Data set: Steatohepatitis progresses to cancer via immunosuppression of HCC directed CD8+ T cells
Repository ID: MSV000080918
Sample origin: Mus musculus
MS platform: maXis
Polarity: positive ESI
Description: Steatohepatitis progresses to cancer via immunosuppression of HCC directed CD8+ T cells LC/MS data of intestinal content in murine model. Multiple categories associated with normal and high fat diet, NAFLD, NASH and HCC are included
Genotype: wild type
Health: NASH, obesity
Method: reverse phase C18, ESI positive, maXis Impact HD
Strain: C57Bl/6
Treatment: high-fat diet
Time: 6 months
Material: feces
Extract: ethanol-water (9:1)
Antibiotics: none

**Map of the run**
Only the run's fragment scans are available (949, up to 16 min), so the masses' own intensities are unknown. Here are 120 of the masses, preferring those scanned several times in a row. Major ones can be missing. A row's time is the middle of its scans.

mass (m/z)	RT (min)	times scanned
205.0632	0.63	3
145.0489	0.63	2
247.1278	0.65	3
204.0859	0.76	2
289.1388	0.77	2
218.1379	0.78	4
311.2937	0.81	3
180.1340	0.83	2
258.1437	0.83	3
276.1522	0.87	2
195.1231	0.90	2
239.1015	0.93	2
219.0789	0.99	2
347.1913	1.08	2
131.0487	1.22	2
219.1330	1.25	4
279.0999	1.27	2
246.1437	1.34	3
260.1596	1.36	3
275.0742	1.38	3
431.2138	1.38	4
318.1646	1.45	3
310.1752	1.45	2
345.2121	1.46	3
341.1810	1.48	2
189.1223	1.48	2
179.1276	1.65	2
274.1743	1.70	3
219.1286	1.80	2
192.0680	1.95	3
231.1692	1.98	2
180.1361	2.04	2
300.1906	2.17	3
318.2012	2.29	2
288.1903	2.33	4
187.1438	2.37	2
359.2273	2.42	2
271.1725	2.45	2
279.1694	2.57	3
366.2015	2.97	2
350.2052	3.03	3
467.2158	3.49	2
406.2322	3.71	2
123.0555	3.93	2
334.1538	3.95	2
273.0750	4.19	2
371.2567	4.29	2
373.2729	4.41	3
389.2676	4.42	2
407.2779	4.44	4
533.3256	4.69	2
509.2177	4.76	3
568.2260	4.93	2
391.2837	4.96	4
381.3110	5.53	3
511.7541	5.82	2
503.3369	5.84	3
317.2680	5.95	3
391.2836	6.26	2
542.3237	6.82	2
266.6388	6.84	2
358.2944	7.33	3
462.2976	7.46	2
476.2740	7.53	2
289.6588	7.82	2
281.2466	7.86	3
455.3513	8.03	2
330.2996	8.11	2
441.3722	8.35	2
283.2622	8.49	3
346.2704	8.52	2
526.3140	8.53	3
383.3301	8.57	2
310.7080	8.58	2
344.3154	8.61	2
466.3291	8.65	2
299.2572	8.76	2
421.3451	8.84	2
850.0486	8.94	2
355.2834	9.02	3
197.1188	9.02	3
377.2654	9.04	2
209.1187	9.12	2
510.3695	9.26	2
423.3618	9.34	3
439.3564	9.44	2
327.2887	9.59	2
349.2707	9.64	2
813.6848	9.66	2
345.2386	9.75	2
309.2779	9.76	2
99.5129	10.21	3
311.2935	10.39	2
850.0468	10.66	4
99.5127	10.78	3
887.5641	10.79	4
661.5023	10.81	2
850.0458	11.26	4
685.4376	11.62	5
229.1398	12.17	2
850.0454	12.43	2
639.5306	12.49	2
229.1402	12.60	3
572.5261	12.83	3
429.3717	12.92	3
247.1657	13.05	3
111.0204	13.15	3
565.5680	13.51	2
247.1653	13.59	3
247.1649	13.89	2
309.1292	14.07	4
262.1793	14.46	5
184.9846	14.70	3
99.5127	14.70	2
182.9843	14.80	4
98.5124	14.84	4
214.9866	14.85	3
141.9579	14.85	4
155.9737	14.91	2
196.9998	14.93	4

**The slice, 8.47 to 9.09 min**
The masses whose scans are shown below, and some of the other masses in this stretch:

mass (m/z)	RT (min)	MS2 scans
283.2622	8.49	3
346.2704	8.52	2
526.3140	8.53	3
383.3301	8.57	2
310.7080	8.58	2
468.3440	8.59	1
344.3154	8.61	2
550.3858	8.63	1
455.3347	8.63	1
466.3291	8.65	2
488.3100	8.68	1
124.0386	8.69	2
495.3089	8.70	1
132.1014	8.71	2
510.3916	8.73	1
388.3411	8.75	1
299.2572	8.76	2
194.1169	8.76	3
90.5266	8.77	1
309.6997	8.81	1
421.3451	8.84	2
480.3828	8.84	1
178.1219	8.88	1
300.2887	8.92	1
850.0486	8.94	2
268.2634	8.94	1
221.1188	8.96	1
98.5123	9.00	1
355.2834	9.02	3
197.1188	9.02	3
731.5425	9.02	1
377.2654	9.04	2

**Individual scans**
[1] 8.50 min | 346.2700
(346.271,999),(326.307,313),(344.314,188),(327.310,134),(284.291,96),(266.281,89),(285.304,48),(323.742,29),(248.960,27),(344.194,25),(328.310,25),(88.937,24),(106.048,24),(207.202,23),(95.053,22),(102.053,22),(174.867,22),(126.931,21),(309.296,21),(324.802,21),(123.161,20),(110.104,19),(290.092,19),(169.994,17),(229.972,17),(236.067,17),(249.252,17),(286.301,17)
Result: Best ion formula, uncertain: C20H37NNaO2+. This scan alone may not settle the call.

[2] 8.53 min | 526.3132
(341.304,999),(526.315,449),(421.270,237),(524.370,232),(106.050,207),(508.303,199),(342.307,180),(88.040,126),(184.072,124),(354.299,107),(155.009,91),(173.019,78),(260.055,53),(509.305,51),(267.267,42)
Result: Probably LPS 18:0, C24H48NO9P, as [M+H]+. Estimated probability 0.77.
Fragment ions: 88.040 C3H6NO2+ | 106.050 C3H8NO3+ | 155.009 C3H8O5P+ | 173.019 C3H10O6P+ | 184.072 C5H15NO4P+ | 267.267 C18H35O+ | 341.304 C21H41O3+ loss of C3H8NO6P | 354.299 C21H40NO3+ loss of C3H9O6P | 421.270 C21H42O6P+ loss of C3H7NO3 | 508.303 C24H47NO8P+ loss of H2O | 526.315 C24H49NO9P+ precursor

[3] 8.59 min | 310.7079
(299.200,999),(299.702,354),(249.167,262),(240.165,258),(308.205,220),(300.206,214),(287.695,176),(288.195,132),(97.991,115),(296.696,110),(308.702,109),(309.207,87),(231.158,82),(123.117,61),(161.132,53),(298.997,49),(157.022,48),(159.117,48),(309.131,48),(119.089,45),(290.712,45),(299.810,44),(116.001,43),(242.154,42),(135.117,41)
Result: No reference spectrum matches. No formula scored well.

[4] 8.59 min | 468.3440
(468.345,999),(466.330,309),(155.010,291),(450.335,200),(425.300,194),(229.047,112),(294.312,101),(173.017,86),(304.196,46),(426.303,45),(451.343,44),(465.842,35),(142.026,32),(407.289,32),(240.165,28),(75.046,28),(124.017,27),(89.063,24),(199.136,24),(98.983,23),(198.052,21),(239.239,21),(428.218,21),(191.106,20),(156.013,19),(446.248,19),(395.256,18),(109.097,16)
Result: Ion formula C23H51NO6P+; adduct and structure open. Estimated probability 0.99.
Fragment ions: 98.983 H4O4P+ | 142.026 C2H9NO4P+ | 155.010 C3H8O5P+ | 191.106 C12H15O2+ | 198.052 C5H13NO5P+ | 395.256 C19H40O6P+ loss of C4H11N | 407.289 C21H44O5P+ loss of C2H7NO | 425.300 C21H46O6P+ loss of C2H5N | 450.335 C23H49NO5P+ loss of H2O | 468.345 C23H51NO6P+ precursor

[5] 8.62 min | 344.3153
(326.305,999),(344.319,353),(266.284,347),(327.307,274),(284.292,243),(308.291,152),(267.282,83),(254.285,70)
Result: Tentatively the lipid Cer 20:0;O2 (C20H41NO3, [M+H]+). This scan alone may not settle the call. Estimated probability 0.54.
Fragment ions: 254.285 C17H36N+ loss of C3H6O3 | 266.284 C18H36N+ loss of C2H6O3 | 326.305 C20H40NO2+ loss of H2O | 344.319 C20H42NO3+ precursor

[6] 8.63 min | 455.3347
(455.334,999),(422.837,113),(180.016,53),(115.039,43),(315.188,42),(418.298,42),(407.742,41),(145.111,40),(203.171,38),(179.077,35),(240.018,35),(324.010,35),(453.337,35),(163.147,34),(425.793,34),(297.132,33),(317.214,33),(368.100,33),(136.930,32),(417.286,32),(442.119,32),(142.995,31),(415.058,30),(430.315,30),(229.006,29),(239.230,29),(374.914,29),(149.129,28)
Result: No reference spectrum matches. No formula scored well. By mass alone: 115.039 C5H7O3+.

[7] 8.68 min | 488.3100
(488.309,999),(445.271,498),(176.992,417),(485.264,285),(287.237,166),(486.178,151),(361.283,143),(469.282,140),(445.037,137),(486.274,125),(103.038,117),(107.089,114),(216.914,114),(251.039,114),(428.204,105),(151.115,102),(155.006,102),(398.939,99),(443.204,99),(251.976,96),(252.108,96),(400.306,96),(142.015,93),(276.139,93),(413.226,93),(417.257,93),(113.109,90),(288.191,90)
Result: Best ion formula, uncertain: C23H48NNaO6P+.

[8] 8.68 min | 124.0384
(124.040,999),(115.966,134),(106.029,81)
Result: Best ion formula, uncertain: C6H6NO2+. This scan alone may not settle the call.

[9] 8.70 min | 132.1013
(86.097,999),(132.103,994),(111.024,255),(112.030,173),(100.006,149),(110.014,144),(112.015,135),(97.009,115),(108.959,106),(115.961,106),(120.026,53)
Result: Ion C6H14NO2+, likely [M+H]+ of C6H13NO2; structure open.

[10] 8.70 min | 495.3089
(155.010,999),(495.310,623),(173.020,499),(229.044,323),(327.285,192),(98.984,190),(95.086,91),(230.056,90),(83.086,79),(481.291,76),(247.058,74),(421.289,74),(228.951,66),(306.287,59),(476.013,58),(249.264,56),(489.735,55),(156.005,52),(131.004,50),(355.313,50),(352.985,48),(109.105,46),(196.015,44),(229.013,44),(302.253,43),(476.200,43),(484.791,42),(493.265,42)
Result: Tentatively the lipid LPG 18:0 (C24H49O9P, [M+H-H2O]+). This scan alone may not settle the call. Estimated probability 0.58.
Fragment ions: 83.086 C6H11+ | 95.086 C7H11+ | 98.984 H4O4P+ | 155.010 C3H8O5P+ | 173.020 C3H10O6P+ | 481.291 C23H46O8P+ loss of CH2 | 495.310 C24H48O8P+ precursor

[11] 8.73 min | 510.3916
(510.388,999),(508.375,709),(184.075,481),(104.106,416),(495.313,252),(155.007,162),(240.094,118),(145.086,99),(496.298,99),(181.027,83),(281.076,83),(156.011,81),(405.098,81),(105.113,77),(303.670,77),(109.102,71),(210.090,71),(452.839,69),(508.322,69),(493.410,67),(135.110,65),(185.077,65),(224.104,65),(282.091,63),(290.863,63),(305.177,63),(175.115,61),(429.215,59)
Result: Best ion formula, uncertain: C26H57NO6P+.

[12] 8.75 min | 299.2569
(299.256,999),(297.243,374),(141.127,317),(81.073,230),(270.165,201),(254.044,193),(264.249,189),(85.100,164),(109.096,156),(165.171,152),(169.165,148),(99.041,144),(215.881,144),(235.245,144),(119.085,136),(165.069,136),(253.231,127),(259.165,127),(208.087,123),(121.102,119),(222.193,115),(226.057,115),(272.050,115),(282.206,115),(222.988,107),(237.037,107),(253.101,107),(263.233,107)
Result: Ion formula C18H35O3+; adduct and structure open. Much of the strong signal is not assigned to this ion.

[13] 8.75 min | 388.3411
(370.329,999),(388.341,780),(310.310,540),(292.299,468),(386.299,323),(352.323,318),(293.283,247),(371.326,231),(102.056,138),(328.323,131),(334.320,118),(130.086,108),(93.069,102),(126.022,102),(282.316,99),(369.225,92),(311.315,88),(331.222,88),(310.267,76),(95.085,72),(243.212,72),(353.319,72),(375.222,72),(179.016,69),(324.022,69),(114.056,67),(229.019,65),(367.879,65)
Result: Ion C22H46NO4+, likely [M+H]+ of C22H45NO4; structure open. Estimated probability 0.72.
Fragment ions: 93.069 C7H9+ | 95.085 C7H11+ | 130.086 C6H12NO2+ | 282.316 C19H40N+ loss of C3H6O4 | 292.299 C20H38N+ | 293.283 C20H37O+ | 310.310 C20H40NO+ loss of C2H6O3 | 370.329 C22H44NO3+ loss of H2O | 388.341 C22H46NO4+ precursor

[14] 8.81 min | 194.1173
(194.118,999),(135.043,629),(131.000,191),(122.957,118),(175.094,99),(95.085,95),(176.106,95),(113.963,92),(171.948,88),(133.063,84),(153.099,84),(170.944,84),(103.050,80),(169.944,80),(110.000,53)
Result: Ion C11H16NO2+, likely [M+H]+ of C11H15NO2; structure open.

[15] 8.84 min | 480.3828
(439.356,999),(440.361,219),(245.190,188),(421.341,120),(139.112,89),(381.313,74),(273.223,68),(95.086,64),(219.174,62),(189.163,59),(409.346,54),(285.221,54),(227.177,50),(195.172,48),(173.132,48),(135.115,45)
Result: Best ion formula, uncertain: C32H50NO2+. Another ion of the same compound would help confirm this. Estimated probability 0.72.
Fragment ions: 95.086 C7H11+ | 135.115 C10H15+ | 139.112 C9H15O+ | 173.132 C13H17+ | 189.163 C14H21+ | 195.172 C13H23O+ | 219.174 C15H23O+ | 227.177 C17H23+ | 245.190 C17H25O+ | 285.221 C20H29O+ loss of C12H21NO | 381.313 C27H41O+ loss of C5H9NO | 409.346 C29H45O+ loss of C3H5NO | 439.356 C30H47O2+ loss of C2H3N

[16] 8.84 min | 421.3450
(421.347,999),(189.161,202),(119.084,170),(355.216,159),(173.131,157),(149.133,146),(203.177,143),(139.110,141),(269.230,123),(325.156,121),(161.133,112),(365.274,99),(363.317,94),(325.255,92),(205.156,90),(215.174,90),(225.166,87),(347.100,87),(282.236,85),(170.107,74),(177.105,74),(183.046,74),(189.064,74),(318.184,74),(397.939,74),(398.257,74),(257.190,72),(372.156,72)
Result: Ion formula C30H45O+; adduct and structure open. This scan alone may not settle the call.

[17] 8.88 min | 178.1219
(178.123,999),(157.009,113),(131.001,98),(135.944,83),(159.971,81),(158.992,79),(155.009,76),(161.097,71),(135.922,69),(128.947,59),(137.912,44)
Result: Ion formula C11H16NO+; adduct and structure open. This scan alone may not settle the call.

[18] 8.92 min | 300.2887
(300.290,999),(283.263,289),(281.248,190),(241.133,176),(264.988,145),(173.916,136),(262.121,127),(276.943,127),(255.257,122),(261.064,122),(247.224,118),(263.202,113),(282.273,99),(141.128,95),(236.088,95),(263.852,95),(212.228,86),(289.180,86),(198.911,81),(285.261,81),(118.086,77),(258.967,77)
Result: Ion formula C18H38NO2+; adduct and structure open.

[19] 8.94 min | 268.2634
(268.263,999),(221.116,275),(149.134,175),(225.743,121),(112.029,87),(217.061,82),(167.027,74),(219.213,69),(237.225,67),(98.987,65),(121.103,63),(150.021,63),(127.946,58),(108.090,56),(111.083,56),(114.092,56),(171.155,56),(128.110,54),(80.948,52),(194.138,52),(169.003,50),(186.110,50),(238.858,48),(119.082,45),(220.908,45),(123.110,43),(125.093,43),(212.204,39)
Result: Best ion formula, uncertain: C17H34NO+. This scan alone may not settle the call.

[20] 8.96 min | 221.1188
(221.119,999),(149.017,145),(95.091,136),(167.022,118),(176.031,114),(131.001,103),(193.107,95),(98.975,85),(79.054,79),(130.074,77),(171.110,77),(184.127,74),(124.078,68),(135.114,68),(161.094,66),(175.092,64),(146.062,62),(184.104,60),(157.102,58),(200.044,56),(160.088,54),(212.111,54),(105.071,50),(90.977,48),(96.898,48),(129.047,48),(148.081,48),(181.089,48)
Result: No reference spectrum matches. No formula scored well. By mass alone: 157.102 C12H13+, 79.054 C6H7+.

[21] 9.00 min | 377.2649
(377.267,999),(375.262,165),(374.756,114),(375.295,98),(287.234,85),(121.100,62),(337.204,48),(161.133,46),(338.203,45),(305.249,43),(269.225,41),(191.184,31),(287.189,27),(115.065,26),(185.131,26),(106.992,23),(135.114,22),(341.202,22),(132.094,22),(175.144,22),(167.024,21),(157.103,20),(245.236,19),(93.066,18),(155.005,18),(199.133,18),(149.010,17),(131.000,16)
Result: Best ion formula, uncertain: C21H38NaO4+. This scan alone may not settle the call.

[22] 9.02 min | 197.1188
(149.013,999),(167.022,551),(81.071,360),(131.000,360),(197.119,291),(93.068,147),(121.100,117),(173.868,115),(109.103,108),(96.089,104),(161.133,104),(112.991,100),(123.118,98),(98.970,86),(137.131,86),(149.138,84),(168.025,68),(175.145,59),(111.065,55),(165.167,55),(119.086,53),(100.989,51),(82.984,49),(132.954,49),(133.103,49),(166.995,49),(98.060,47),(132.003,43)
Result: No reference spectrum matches. No formula scored well. By mass alone: 119.086 C9H11+, 81.071 C6H9+.

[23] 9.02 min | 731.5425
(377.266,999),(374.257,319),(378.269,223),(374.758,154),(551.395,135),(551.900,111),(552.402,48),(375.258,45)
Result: Best ion formula, uncertain: C42H76NaO8+. This scan alone may not settle the call. Estimated probability 0.88.
Fragment ions: 551.395 C32H55O7+ loss of C10H21NaO

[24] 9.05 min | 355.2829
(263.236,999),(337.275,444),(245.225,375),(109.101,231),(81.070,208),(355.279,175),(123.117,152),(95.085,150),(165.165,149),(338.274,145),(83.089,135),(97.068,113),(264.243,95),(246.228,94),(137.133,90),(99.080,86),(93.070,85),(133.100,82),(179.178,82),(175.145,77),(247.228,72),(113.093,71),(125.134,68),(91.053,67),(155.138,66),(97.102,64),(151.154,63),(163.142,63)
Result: [M+H]+ of C21H38O4. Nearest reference: MG 18:2; the fit is partial.
Fragment ions: 81.070 C6H9+ | 91.053 C7H7+ | 93.070 C7H9+ | 95.085 C7H11+ | 97.102 C7H13+ | 99.080 C6H11O+ | 109.101 C8H13+ | 123.117 C9H15+ | 133.100 C10H13+ | 137.133 C10H17+ | 165.165 C12H21+ loss of C9H18O4 | 179.178 C13H23+ loss of C8H16O4 | 245.225 C18H29+ | 263.236 C18H31O+ loss of C3H8O3 | 337.275 C21H37O3+ loss of H2O

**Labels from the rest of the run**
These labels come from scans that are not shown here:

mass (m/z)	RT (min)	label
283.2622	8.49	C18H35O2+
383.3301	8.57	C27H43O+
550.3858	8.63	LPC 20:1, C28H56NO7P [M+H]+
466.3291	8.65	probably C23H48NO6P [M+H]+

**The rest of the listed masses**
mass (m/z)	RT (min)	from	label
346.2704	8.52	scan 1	tentatively C20H37NNaO2+
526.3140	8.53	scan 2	likely LPS 18:0, C24H48NO9P [M+H]+
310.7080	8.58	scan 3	not assigned
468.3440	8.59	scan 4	C23H51NO6P+
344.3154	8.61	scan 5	tentatively Cer 20:0;O2, C20H41NO3 [M+H]+
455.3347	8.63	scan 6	not assigned
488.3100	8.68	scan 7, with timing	probably [M+Na]+ of the molecule that gives 466.3291 (C23H48NO6P)
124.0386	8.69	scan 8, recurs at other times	tentatively C6H6NO2+ (perhaps background, or a peak's tail)
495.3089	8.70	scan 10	tentatively LPG 18:0, C24H49O9P [M+H-H2O]+
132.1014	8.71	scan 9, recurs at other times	probably C6H13NO2 [M+H]+ (perhaps background, or a peak's tail)
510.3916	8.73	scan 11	tentatively C26H57NO6P+
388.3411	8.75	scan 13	probably C22H45NO4 [M+H]+
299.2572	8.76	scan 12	probably C18H35O3+ (the spectrum may be mixed)
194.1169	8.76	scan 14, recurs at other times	probably C11H15NO2 [M+H]+ (perhaps background, or a peak's tail)
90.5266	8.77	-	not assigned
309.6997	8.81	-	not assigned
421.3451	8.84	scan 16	probably C30H45O+
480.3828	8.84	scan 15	tentatively C32H50NO2+
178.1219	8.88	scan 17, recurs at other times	probably C11H16NO+ (perhaps background, or a peak's tail)
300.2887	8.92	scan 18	probably C18H38NO2+
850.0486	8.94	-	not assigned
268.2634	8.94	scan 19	tentatively C17H34NO+
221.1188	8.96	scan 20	not assigned
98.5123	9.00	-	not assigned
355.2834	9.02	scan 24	tentatively MG 18:2 or an isomer, C21H38O4 [M+H]+
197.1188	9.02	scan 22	not assigned
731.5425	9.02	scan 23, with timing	probably [2M+Na]+ of the molecule that gives 355.2834 (tentatively MG 18:2 or an isomer)
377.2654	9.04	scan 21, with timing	probably [M+Na]+ of the molecule that gives 355.2834 (tentatively MG 18:2 or an isomer)

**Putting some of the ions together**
- At 8.65 min, 2 masses probably come from one molecule, C23H48NO6P: 466.3291 [M+H]+ and 488.3100 [M+Na]+.
- At 9.02 min, 3 masses probably come from one molecule, tentatively MG 18:2 or an isomer (C21H38O4): 355.2834 [M+H]+, 377.2654 [M+Na]+ and 731.5425 [2M+Na]+.